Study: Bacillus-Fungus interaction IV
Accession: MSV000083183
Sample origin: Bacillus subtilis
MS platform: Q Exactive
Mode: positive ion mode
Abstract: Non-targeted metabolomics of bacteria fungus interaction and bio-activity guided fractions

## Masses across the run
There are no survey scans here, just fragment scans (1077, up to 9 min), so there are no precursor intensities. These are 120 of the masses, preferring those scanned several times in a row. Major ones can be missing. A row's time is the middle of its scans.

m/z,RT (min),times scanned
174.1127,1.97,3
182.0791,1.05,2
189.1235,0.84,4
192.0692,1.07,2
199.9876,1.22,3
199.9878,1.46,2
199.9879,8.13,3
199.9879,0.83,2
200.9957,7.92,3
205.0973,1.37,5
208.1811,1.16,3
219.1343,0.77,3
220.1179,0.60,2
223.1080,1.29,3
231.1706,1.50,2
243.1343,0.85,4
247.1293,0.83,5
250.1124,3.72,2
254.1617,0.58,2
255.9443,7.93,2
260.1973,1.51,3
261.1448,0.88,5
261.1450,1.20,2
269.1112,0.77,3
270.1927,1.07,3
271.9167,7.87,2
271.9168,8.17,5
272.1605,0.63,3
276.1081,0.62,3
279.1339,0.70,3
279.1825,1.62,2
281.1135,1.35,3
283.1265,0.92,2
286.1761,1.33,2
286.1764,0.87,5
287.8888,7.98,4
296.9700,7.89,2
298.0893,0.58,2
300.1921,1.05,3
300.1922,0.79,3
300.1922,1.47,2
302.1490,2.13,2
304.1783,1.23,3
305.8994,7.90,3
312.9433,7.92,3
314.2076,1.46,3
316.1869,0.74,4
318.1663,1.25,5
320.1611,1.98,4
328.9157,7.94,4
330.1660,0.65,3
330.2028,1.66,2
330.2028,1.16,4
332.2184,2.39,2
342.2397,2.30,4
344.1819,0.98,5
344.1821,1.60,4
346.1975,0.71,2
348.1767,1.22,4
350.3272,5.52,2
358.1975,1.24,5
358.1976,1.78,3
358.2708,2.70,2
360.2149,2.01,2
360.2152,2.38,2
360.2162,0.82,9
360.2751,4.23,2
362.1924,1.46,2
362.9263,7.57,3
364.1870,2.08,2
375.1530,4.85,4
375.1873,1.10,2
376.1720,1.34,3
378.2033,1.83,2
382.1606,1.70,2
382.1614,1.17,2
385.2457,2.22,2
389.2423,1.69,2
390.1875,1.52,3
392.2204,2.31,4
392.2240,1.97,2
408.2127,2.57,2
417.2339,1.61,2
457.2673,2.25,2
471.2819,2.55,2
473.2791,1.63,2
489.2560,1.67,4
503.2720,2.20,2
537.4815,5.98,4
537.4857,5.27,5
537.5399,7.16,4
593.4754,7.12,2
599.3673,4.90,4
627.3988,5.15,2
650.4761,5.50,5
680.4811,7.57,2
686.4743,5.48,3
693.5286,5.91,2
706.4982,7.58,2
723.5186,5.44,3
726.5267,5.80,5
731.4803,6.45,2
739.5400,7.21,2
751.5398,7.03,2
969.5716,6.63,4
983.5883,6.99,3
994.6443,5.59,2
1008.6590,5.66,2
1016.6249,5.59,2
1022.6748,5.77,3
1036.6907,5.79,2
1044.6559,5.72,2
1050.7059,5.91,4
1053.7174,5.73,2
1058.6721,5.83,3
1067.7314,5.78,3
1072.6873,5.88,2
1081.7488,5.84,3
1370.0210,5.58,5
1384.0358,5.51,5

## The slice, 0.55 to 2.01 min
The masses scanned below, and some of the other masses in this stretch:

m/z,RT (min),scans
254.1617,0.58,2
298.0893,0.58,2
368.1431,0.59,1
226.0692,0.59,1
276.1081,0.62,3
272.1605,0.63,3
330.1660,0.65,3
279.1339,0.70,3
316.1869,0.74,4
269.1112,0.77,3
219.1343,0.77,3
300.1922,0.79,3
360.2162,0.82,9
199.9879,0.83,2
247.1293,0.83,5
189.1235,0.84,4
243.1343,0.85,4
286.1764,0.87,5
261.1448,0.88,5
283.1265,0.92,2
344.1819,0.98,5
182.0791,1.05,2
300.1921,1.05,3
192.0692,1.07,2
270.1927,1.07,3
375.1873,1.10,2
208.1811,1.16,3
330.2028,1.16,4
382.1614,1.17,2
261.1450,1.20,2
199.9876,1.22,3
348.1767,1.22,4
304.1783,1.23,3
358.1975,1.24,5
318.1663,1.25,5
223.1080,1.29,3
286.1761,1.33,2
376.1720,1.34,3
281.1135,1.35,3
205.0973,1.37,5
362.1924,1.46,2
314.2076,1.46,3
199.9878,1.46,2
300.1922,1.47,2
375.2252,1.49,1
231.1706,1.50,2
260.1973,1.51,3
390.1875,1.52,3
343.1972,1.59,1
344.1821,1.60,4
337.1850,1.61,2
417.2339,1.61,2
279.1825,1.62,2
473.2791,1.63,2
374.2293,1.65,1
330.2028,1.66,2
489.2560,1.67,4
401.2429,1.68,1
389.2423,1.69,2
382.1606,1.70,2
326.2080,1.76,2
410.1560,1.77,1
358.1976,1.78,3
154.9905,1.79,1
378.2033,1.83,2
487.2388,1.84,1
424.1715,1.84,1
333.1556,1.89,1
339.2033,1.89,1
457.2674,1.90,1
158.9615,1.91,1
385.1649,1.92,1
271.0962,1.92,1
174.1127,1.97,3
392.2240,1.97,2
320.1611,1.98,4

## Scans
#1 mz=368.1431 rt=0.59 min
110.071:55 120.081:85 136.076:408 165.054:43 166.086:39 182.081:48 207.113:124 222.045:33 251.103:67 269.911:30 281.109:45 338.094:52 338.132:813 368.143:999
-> Best ion formula, uncertain: C14H23N3NaO7+. Another ion of the same compound would help confirm this. Confidence 0.85.
Peak assignments:
368.143: precursor
338.132: C13H21N3NaO6+ loss of CH2O
251.103: C12H15N2O4+
207.113: C11H15N2O2+ loss of C3H8NNaO5
182.081: C9H12NO3+ loss of C5H11N2NaO4
166.086: C9H12NO2+
165.054: C9H9O3+
136.076: C8H10NO+
120.081: C8H10N+
110.071: C5H8N3+

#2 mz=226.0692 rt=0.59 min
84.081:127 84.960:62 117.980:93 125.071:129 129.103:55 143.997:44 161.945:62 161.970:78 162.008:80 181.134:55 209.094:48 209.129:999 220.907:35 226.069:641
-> Best ion formula, uncertain: C8H13NNaO5+. Possibly formed in the source.

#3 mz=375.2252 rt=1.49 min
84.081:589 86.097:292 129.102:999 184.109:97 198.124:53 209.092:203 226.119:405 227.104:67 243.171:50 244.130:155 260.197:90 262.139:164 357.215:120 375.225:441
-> C16H31N4O6+; most likely C16H30N4O6 as [M+H]+. No structure assigned. Confidence 0.99. Likely class: Polypeptides.
Peak assignments:
375.225: precursor
260.197: C12H26N3O3+ loss of C4H5NO3
243.171: C12H23N2O3+ loss of C4H8N2O3
227.104: C10H15N2O4+ loss of C6H16N2O2
226.119: C10H16N3O3+ loss of C6H15NO3
198.124: C9H16N3O2+ loss of C7H15NO4
184.109: C8H14N3O2+ loss of C8H17NO4
129.102: C6H13N2O+
86.097: C5H12N+
84.081: C5H10N+
Chance of each structure for C16H30N4O6 [M+H]+:
Asp-Lys-Leu, CC(C)CC(NC(=O)C(CCCCN)NC(=O)C(N)CC(=O)O)C(=O)O (0.07)
Asp-Lys-Ile, CCC(C)C(NC(=O)C(CCCCN)NC(=O)C(N)CC(=O)O)C(=O)O (0.04)
other (0.89)

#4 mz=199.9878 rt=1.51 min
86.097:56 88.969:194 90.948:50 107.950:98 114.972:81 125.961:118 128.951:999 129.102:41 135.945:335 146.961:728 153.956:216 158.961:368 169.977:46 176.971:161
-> Likely inorganic or metal-containing ion. Confidence 0.80.

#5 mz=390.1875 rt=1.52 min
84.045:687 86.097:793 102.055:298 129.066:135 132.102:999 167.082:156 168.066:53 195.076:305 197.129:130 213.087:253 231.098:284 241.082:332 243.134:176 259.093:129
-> Tentatively Glu-Glu-Leu, CC(C)CC(NC(=O)C(CCC(=O)O)NC(=O)C(N)CCC(=O)O)C(=O)O or a related isomer (C16H27N3O8, [M+H]+). Confidence 0.52. Likely class: Polypeptides.
Peak assignments:
259.093: C10H15N2O6+ loss of C6H13NO2
243.134: C11H19N2O4+ loss of C5H9NO4
241.082: C10H13N2O5+ loss of C6H15NO3
231.098: C9H15N2O5+ loss of C7H13NO3
213.087: C9H13N2O4+ loss of C7H15NO4
197.129: C10H17N2O2+ loss of C6H11NO6
195.076: C9H11N2O3+ loss of C7H17NO5
168.066: C8H10NO3+
167.082: C8H11N2O2+
132.102: C6H14NO2+
129.066: C5H9N2O2+
102.055: C4H8NO2+
86.097: C5H12N+
84.045: C4H6NO+
Chance of each structure for C16H27N3O8 [M+H]+:
Glu-Glu-Leu, CC(C)CC(NC(=O)C(CCC(=O)O)NC(=O)C(N)CCC(=O)O)C(=O)O (0.34)
Glu-Glu-Ile, CCC(C)C(NC(=O)C(CCC(=O)O)NC(=O)C(N)CCC(=O)O)C(=O)O (0.10)
other (0.56)

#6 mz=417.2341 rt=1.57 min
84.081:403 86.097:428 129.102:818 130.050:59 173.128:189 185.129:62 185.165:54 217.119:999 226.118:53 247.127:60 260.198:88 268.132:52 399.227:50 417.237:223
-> Best ion formula, uncertain: C18H33N4O7+. Confidence 0.74.
Peak assignments:
417.237: precursor
260.198: C12H26N3O3+ loss of C6H7NO4
217.119: C9H17N2O4+
185.165: C10H21N2O+
185.129: C9H17N2O2+
173.128: C8H17N2O2+
130.050: C5H8NO3+
129.102: C6H13N2O+
86.097: C5H12N+
84.081: C5H10N+

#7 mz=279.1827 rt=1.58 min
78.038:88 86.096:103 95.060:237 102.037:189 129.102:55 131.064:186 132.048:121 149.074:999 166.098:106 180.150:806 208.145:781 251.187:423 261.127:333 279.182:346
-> Best ion formula, uncertain: C14H23N4O2+. Another ion of the same compound would help confirm this. Confidence 0.68.
Peak assignments:
279.182: precursor
251.187: C13H23N4O+ loss of CO
208.145: C11H18N3O+ loss of C3H5NO
180.150: C10H18N3+ loss of C4H5NO2
166.098: C8H12N3O+ loss of C6H11NO
129.102: C6H13N2O+ loss of C8H10N2O
95.060: C5H7N2+ loss of C9H16N2O2
86.096: C5H12N+ loss of C9H11N3O2

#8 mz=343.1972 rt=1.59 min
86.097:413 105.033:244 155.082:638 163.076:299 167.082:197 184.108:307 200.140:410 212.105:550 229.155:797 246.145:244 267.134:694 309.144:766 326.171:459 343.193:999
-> Precursor loses NH3 to 326.171. Candidate ion formulas, none certain: C15H27N4O5+, score 0.88. The first would be C15H26N4O5 as [M+H]+. If C15H27N4O5+: assigned ions: 326.171 C15H24N3O5+, 267.134 C13H19N2O4+, 246.145 C10H20N3O4+, 229.155 C11H21N2O3+, 200.140 C9H18N3O2+, 184.108 C8H14N3O2+, 167.082 C8H11N2O2+, 163.076 C10H11O2+, 155.082 C7H11N2O2+, 105.033 C7H5O+, 86.097 C5H12N+. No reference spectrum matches.

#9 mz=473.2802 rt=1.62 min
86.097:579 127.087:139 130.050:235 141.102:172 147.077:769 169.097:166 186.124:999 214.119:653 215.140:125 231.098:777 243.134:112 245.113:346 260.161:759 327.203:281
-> Low-mass fragments fit 147.077 C5H11N2O3+, 130.050 C5H8NO3+, 127.087 C6H11N2O+, 86.097 C5H12N+. Candidate ion formulas, none certain: C22H41N4O5S+, score 0.28. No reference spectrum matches.

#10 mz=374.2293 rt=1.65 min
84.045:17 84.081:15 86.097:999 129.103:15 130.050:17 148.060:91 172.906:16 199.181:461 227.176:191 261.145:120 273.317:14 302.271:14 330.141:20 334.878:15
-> Tentatively Ile-Ile-Glu, CCC(C)C(N)C(=O)NC(C(=O)NC(CCC(=O)O)C(=O)O)C(C)CC or a related isomer (C17H31N3O6, [M+H]+). Confidence 0.51.
Peak assignments:
261.145: C11H21N2O5+ loss of C6H11NO
227.176: C12H23N2O2+ loss of C5H9NO4
199.181: C11H23N2O+ loss of C6H9NO5
148.060: C5H10NO4+
86.097: C5H12N+
Chance of each structure for C17H31N3O6 [M+H]+:
Ile-Ile-Glu, CCC(C)C(N)C(=O)NC(C(=O)NC(CCC(=O)O)C(=O)O)C(C)CC (0.17)
Leu-Leu-Glu, CC(C)CC(N)C(=O)NC(CC(C)C)C(=O)NC(CCC(=O)O)C(=O)O (0.10)
Ile-Leu-Glu, CCC(C)C(N)C(=O)NC(CC(C)C)C(=O)NC(CCC(=O)O)C(=O)O (0.07)
Leu-Ile-Glu, CCC(C)C(NC(=O)C(N)CC(C)C)C(=O)NC(CCC(=O)O)C(=O)O (0.05)
other (0.61)

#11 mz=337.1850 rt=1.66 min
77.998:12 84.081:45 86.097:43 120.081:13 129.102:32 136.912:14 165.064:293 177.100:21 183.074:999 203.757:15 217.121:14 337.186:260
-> Best ion formula, uncertain: C14H26N4NaO4+. Another ion of the same compound would help confirm this. Confidence 0.59.
Peak assignments:
337.186: precursor
183.074: C6H12N2NaO3+ loss of C8H14N2O
165.064: C6H10N2NaO2+ loss of C8H16N2O2
86.097: C5H12N+
84.081: C5H10N+

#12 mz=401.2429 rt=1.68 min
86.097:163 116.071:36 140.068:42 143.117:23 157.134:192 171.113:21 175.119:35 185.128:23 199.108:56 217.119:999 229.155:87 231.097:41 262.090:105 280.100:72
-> Low-mass fragments fit 157.134 C8H17N2O+, 86.097 C5H12N+. Candidate ion formulas, none certain: C23H33N2O4+, score 0.11. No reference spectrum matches.

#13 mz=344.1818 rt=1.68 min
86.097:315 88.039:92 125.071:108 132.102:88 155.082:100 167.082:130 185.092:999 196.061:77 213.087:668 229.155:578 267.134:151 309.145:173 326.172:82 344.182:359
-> Tentatively Asp-Pro-Ile, CCC(C)C(NC(=O)C1CCCN1C(=O)C(N)CC(=O)O)C(=O)O or a related isomer (C15H25N3O6, [M+H]+). Confidence 0.52.
Peak assignments:
344.182: precursor
326.172: C15H24N3O5+ loss of H2O
309.145: C15H21N2O5+ loss of H2O + NH3
267.134: C13H19N2O4+ loss of C2H7NO2
229.155: C11H21N2O3+ loss of C4H5NO3
213.087: C9H13N2O4+ loss of C6H13NO2
196.061: C9H10NO4+ loss of C6H16N2O2
185.092: C8H13N2O3+ loss of C7H13NO3
167.082: C8H11N2O2+ loss of C7H15NO4
155.082: C7H11N2O2+ loss of C8H15NO4
132.102: C6H14NO2+
125.071: C6H9N2O+
88.039: C3H6NO2+
86.097: C5H12N+
Chance of each structure for C15H25N3O6 [M+H]+:
Asp-Pro-Ile, CCC(C)C(NC(=O)C1CCCN1C(=O)C(N)CC(=O)O)C(=O)O (0.34)
Asp-Pro-Leu, CC(C)CC(NC(=O)C1CCCN1C(=O)C(N)CC(=O)O)C(=O)O (0.16)
other (0.50)

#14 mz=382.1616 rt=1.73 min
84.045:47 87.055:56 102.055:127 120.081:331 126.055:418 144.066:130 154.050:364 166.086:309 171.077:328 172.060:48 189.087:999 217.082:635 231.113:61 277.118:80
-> [M+H]+ of C17H23N3O7; probably Ser-Glu-Phe, NC(CO)C(=O)NC(CCC(=O)O)C(=O)NC(Cc1ccccc1)C(=O)O or a near isomer. Confidence 0.75.
Peak assignments:
277.118: C14H17N2O4+ loss of C3H7NO3
231.113: C13H15N2O2+ loss of C4H9NO5
217.082: C8H13N2O5+ loss of C9H11NO2
189.087: C7H13N2O4+ loss of C10H11NO3
172.060: C7H10NO4+
171.077: C7H11N2O3+
166.086: C9H12NO2+
154.050: C7H8NO3+
144.066: C6H10NO3+
126.055: C6H8NO2+
120.081: C8H10N+
102.055: C4H8NO2+
87.055: C3H7N2O+
84.045: C4H6NO+

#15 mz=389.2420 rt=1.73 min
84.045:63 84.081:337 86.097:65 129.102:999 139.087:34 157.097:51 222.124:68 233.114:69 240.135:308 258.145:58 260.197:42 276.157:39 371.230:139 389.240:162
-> Tentatively Glu-Lys-Leu, CC(C)CC(NC(=O)C(CCCCN)NC(=O)C(N)CCC(=O)O)C(=O)O or a related isomer (C17H32N4O6, [M+H]+). Confidence 0.50. Likely class: Polypeptides.
Peak assignments:
389.240: precursor
371.230: C17H31N4O5+ loss of H2O
260.197: C12H26N3O3+ loss of C5H7NO3
258.145: C11H20N3O4+ loss of C6H13NO2
240.135: C11H18N3O3+ loss of C6H15NO3
157.097: C7H13N2O2+
129.102: C6H13N2O+
86.097: C5H12N+
84.081: C5H10N+
84.045: C4H6NO+
Chance of each structure for C17H32N4O6 [M+H]+:
Glu-Lys-Leu, CC(C)CC(NC(=O)C(CCCCN)NC(=O)C(N)CCC(=O)O)C(=O)O (0.16)
Glu-Lys-Ile, CCC(C)C(NC(=O)C(CCCCN)NC(=O)C(N)CCC(=O)O)C(=O)O (0.05)
other (0.79)

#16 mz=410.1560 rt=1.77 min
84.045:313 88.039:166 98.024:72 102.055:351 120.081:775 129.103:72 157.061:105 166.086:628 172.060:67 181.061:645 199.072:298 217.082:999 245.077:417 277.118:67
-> Tentatively Asp-Glu-Phe, NC(CC(=O)O)C(=O)NC(CCC(=O)O)C(=O)NC(Cc1ccccc1)C(=O)O or a related isomer (C18H23N3O8, [M+H]+). Confidence 0.63. Likely class: Polypeptides.
Peak assignments:
277.118: C14H17N2O4+ loss of C4H7NO4
245.077: C9H13N2O6+ loss of C9H11NO2
217.082: C8H13N2O5+ loss of C10H11NO3
199.072: C8H11N2O4+
181.061: C8H9N2O3+
172.060: C7H10NO4+
166.086: C9H12NO2+
157.061: C6H9N2O3+
129.103: C6H13N2O+
120.081: C8H10N+
102.055: C4H8NO2+
98.024: C4H4NO2+
88.039: C3H6NO2+
84.045: C4H6NO+

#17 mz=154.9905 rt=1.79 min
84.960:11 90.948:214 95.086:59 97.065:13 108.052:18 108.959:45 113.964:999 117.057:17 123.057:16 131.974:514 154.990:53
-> Likely inorganic or metal-containing ion. Confidence 0.80.

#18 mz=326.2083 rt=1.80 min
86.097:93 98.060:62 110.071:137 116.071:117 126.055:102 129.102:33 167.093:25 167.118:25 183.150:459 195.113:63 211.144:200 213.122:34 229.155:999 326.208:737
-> Tentatively Pro-Pro-Ile, CCC(C)C(NC(=O)C1CCCN1C(=O)C1CCCN1)C(=O)O or a related isomer (C16H27N3O4, [M+H]+). Confidence 0.51. Likely class: Polypeptides.
Peak assignments:
326.208: precursor
229.155: C11H21N2O3+ loss of C5H7NO
211.144: C11H19N2O2+ loss of C5H9NO2
195.113: C10H15N2O2+ loss of C6H13NO2
183.150: C10H19N2O+ loss of C6H9NO3
126.055: C6H8NO2+
116.071: C5H10NO2+
110.071: C5H8N3+
98.060: C5H8NO+
86.097: C5H12N+
Chance of each structure for C16H27N3O4 [M+H]+:
Pro-Pro-Ile, CCC(C)C(NC(=O)C1CCCN1C(=O)C1CCCN1)C(=O)O (0.31)
other (0.69)

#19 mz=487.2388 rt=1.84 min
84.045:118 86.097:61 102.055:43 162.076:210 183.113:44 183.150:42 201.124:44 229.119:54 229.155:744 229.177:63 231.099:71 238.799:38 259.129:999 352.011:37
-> Low-mass fragments fit 162.076 C6H12NO4+, 86.097 C5H12N+, 84.045 C4H6NO+. No formula scored well. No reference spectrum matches.

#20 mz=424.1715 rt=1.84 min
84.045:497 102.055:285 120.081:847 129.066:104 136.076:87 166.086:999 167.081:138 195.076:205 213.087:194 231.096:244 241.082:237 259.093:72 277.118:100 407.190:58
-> Tentatively Glu-Glu-Phe, NC(CCC(=O)O)C(=O)NC(CCC(=O)O)C(=O)NC(Cc1ccccc1)C(=O)O or a related isomer (C19H25N3O8, [M+H]+). Confidence 0.68. Likely class: Polypeptides.
Peak assignments:
277.118: C14H17N2O4+ loss of C5H9NO4
259.093: C10H15N2O6+ loss of C9H11NO2
241.082: C10H13N2O5+ loss of C9H13NO3
213.087: C9H13N2O4+
195.076: C9H11N2O3+
167.081: C8H11N2O2+
166.086: C9H12NO2+
136.076: C8H10NO+
129.066: C5H9N2O2+
120.081: C8H10N+
102.055: C4H8NO2+
84.045: C4H6NO+

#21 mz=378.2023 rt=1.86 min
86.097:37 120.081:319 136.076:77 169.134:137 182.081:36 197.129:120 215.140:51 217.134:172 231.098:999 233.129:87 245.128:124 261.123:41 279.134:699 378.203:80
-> Tentatively Val-Pro-Tyr, CC(C)C(N)C(=O)N1CCCC1C(=O)NC(Cc1ccc(O)cc1)C(=O)O or a related isomer (C19H27N3O5, [M+H]+). Confidence 0.54.
Peak assignments:
378.203: precursor
279.134: C14H19N2O4+ loss of C5H9NO
261.123: C14H17N2O3+ loss of C5H11NO2
245.128: C14H17N2O2+ loss of C5H11NO3
233.129: C13H17N2O2+ loss of C6H11NO3
231.098: C9H15N2O5+ loss of C10H13N
217.134: C13H17N2O+ loss of C6H11NO4
215.140: C10H19N2O3+ loss of C9H9NO2
197.129: C10H17N2O2+ loss of C9H11NO3
169.134: C9H17N2O+
136.076: C8H10NO+
120.081: C8H10N+

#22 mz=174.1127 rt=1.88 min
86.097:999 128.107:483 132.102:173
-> Tentatively N-acetyl-l-leucine, CC(=O)NC(CC(C)C)C(=O)O or a related isomer (C8H15NO3, [M+H]+). Confidence 0.63. Likely class: Carboxylic acids and derivatives.
Peak assignments:
132.102: C6H14NO2+ loss of C2H2O
128.107: C7H14NO+ loss of CH2O2
86.097: C5H12N+ loss of C3H4O3

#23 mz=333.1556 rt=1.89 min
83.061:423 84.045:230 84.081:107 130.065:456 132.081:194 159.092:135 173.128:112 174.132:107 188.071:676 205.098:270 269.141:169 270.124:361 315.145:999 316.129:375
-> Tentatively Glutaminyl-tryptophan, NC(=O)CCC(N)C(=O)NC(Cc1c[nH]c2ccccc12)C(=O)O or a related isomer (C16H20N4O4, [M+H]+). Confidence 0.65. Likely class: Carboxylic acids and derivatives.
Peak assignments:
316.129: C16H18N3O4+ loss of NH3
315.145: C16H19N4O3+ loss of H2O
270.124: C15H16N3O2+ loss of CH5NO2
269.141: C15H17N4O+ loss of CH2O2 + H2O
205.098: C11H13N2O2+ loss of C5H8N2O2
188.071: C11H10NO2+ loss of C5H11N3O2
173.128: C8H17N2O2+ loss of C8H4N2O2
159.092: C10H11N2+ loss of C6H10N2O4
132.081: C9H10N+
130.065: C9H8N+
84.081: C5H10N+
84.045: C4H6NO+
83.061: C4H7N2+

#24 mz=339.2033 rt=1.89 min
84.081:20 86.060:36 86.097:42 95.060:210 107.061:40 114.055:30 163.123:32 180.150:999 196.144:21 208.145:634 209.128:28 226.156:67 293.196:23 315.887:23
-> C16H27N4O4+; most likely C16H26N4O4 as [M+H]+. No structure assigned. Confidence 0.72. Likely class: Carboxylic acids and derivatives. This scan alone may not settle the call.
Peak assignments:
226.156: C11H20N3O2+ loss of C5H7NO2
208.145: C11H18N3O+ loss of C5H9NO3
180.150: C10H18N3+ loss of C6H9NO4
107.061: C6H7N2+
95.060: C5H7N2+
86.097: C5H12N+

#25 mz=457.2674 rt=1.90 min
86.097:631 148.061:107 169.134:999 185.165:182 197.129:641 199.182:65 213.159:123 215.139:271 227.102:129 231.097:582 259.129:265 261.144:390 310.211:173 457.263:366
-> C21H37N4O7+; most likely C21H36N4O7 as [M+H]+. No structure assigned. Confidence 0.76.
Peak assignments:
457.263: precursor
261.144: C11H21N2O5+ loss of C10H16N2O2
259.129: C11H19N2O5+ loss of C10H18N2O2
231.097: C9H15N2O5+
227.102: C10H15N2O4+
215.139: C10H19N2O3+
213.159: C11H21N2O2+
197.129: C10H17N2O2+
185.165: C10H21N2O+
169.134: C9H17N2O+
148.061: C5H10NO4+
86.097: C5H12N+

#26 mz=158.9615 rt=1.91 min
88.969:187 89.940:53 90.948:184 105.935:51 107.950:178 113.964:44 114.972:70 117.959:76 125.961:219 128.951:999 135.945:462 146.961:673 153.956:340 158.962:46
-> Likely salt cluster ion. Confidence 0.80.

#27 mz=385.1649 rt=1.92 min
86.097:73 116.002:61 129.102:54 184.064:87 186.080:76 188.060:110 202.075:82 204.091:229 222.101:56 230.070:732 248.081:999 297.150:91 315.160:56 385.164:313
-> Low-mass fragments fit 129.102 C6H13N2O+, 86.097 C5H12N+. No formula scored well. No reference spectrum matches.

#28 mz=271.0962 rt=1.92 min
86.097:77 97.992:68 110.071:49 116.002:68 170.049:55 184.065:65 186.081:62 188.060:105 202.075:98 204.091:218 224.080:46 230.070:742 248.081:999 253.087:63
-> Reads as calcium adduct ion (CaC10H19N2O4+). Confidence 0.57.

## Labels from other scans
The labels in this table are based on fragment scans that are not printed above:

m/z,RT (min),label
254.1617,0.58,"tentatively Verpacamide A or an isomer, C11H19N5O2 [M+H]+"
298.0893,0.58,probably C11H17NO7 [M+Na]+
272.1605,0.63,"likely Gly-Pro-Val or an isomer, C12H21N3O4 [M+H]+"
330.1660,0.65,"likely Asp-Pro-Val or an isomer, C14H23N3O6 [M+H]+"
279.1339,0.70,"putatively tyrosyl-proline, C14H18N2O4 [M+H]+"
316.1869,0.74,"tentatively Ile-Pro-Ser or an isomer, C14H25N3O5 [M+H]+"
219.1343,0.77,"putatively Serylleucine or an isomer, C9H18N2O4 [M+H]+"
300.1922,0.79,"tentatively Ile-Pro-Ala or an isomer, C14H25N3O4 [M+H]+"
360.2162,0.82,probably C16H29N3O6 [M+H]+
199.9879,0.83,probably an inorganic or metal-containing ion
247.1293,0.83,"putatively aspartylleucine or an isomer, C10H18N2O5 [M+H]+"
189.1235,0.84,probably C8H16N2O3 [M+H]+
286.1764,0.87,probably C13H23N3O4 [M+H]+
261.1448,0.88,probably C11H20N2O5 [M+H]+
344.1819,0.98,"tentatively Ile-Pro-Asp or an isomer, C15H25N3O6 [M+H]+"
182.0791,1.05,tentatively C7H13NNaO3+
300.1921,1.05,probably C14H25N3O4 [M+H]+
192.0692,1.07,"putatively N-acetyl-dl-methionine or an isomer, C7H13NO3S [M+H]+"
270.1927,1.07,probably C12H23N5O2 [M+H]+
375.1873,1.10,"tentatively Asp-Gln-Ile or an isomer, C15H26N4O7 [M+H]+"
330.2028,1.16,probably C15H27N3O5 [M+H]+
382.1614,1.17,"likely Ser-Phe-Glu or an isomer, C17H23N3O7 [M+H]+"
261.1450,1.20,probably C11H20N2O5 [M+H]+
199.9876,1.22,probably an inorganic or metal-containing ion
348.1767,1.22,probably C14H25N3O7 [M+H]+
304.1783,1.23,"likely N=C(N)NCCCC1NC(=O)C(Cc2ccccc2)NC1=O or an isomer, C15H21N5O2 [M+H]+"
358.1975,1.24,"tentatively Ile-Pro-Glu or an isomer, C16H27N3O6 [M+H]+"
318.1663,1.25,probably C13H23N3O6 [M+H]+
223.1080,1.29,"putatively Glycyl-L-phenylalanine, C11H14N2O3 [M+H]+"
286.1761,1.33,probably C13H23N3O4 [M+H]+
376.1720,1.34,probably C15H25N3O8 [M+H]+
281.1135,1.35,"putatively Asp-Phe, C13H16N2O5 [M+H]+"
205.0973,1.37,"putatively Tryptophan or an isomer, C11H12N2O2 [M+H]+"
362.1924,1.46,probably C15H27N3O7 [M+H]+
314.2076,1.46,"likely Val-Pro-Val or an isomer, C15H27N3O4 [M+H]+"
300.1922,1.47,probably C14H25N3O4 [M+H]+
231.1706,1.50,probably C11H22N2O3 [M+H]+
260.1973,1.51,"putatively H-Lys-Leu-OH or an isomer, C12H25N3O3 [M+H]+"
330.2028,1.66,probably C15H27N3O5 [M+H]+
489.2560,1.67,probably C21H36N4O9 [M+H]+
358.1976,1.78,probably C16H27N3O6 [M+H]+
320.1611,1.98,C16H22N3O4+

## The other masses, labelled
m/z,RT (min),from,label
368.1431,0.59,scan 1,tentatively C14H23N3NaO7+
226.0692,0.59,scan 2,tentatively C8H13NNaO5+
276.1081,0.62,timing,probably [M+H]+ of the molecule that gives 298.0893 (C11H17NO7)
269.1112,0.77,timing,probably [M+Na]+ of the molecule that gives 247.1293 (putatively aspartylleucine or an isomer)
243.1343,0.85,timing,probably [M+H-H2O]+ of the molecule that gives 261.1448 (C11H20N2O5)
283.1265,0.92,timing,probably [M+Na]+ of the molecule that gives 261.1448 (C11H20N2O5)
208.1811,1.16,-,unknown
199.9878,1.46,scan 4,probably an inorganic or metal-containing ion
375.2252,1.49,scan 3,probably C16H30N4O6 [M+H]+
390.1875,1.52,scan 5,"tentatively Glu-Glu-Leu or an isomer, C16H27N3O8 [M+H]+"
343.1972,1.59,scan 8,unknown
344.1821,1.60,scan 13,"tentatively Asp-Pro-Ile or an isomer, C15H25N3O6 [M+H]+"
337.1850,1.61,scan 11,tentatively C14H26N4NaO4+
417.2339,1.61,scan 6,tentatively C18H33N4O7+
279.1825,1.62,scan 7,tentatively C14H23N4O2+
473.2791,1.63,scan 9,unknown
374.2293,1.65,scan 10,"tentatively Ile-Ile-Glu or an isomer, C17H31N3O6 [M+H]+"
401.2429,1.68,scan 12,unknown
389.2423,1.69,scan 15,"tentatively Glu-Lys-Leu or an isomer, C17H32N4O6 [M+H]+"
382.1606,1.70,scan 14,"likely Ser-Glu-Phe or an isomer, C17H23N3O7 [M+H]+"
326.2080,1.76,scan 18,"tentatively Pro-Pro-Ile or an isomer, C16H27N3O4 [M+H]+"
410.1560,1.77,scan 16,"tentatively Asp-Glu-Phe or an isomer, C18H23N3O8 [M+H]+"
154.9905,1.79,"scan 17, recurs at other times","probably an inorganic or metal-containing ion (perhaps background, or a peak's tail)"
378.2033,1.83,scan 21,"tentatively Val-Pro-Tyr or an isomer, C19H27N3O5 [M+H]+"
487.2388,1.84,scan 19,unknown
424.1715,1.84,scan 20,"tentatively Glu-Glu-Phe or an isomer, C19H25N3O8 [M+H]+"
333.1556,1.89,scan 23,"tentatively Glutaminyl-tryptophan or an isomer, C16H20N4O4 [M+H]+"
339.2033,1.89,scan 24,probably C16H26N4O4 [M+H]+
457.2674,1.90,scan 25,probably C21H36N4O7 [M+H]+
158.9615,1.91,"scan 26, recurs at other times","probably a salt cluster ion (perhaps background, or a peak's tail)"
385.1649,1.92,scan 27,unknown
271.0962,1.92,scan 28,probably a calcium adduct ion
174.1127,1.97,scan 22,"tentatively N-acetyl-l-leucine or an isomer, C8H15NO3 [M+H]+"
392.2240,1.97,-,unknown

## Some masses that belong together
- At 0.58 min, 2 masses probably come from one molecule, C11H17NO7: 298.0893 [M+Na]+ and 276.1081 [M+H]+.
- At 0.83 min, 2 masses probably come from one molecule, putatively aspartylleucine or an isomer (C10H18N2O5): 247.1293 [M+H]+ and 269.1112 [M+Na]+.
- At 0.88 min, 3 masses probably come from one molecule, C11H20N2O5: 261.1448 [M+H]+, 283.1265 [M+Na]+ and 243.1343 [M+H-H2O]+.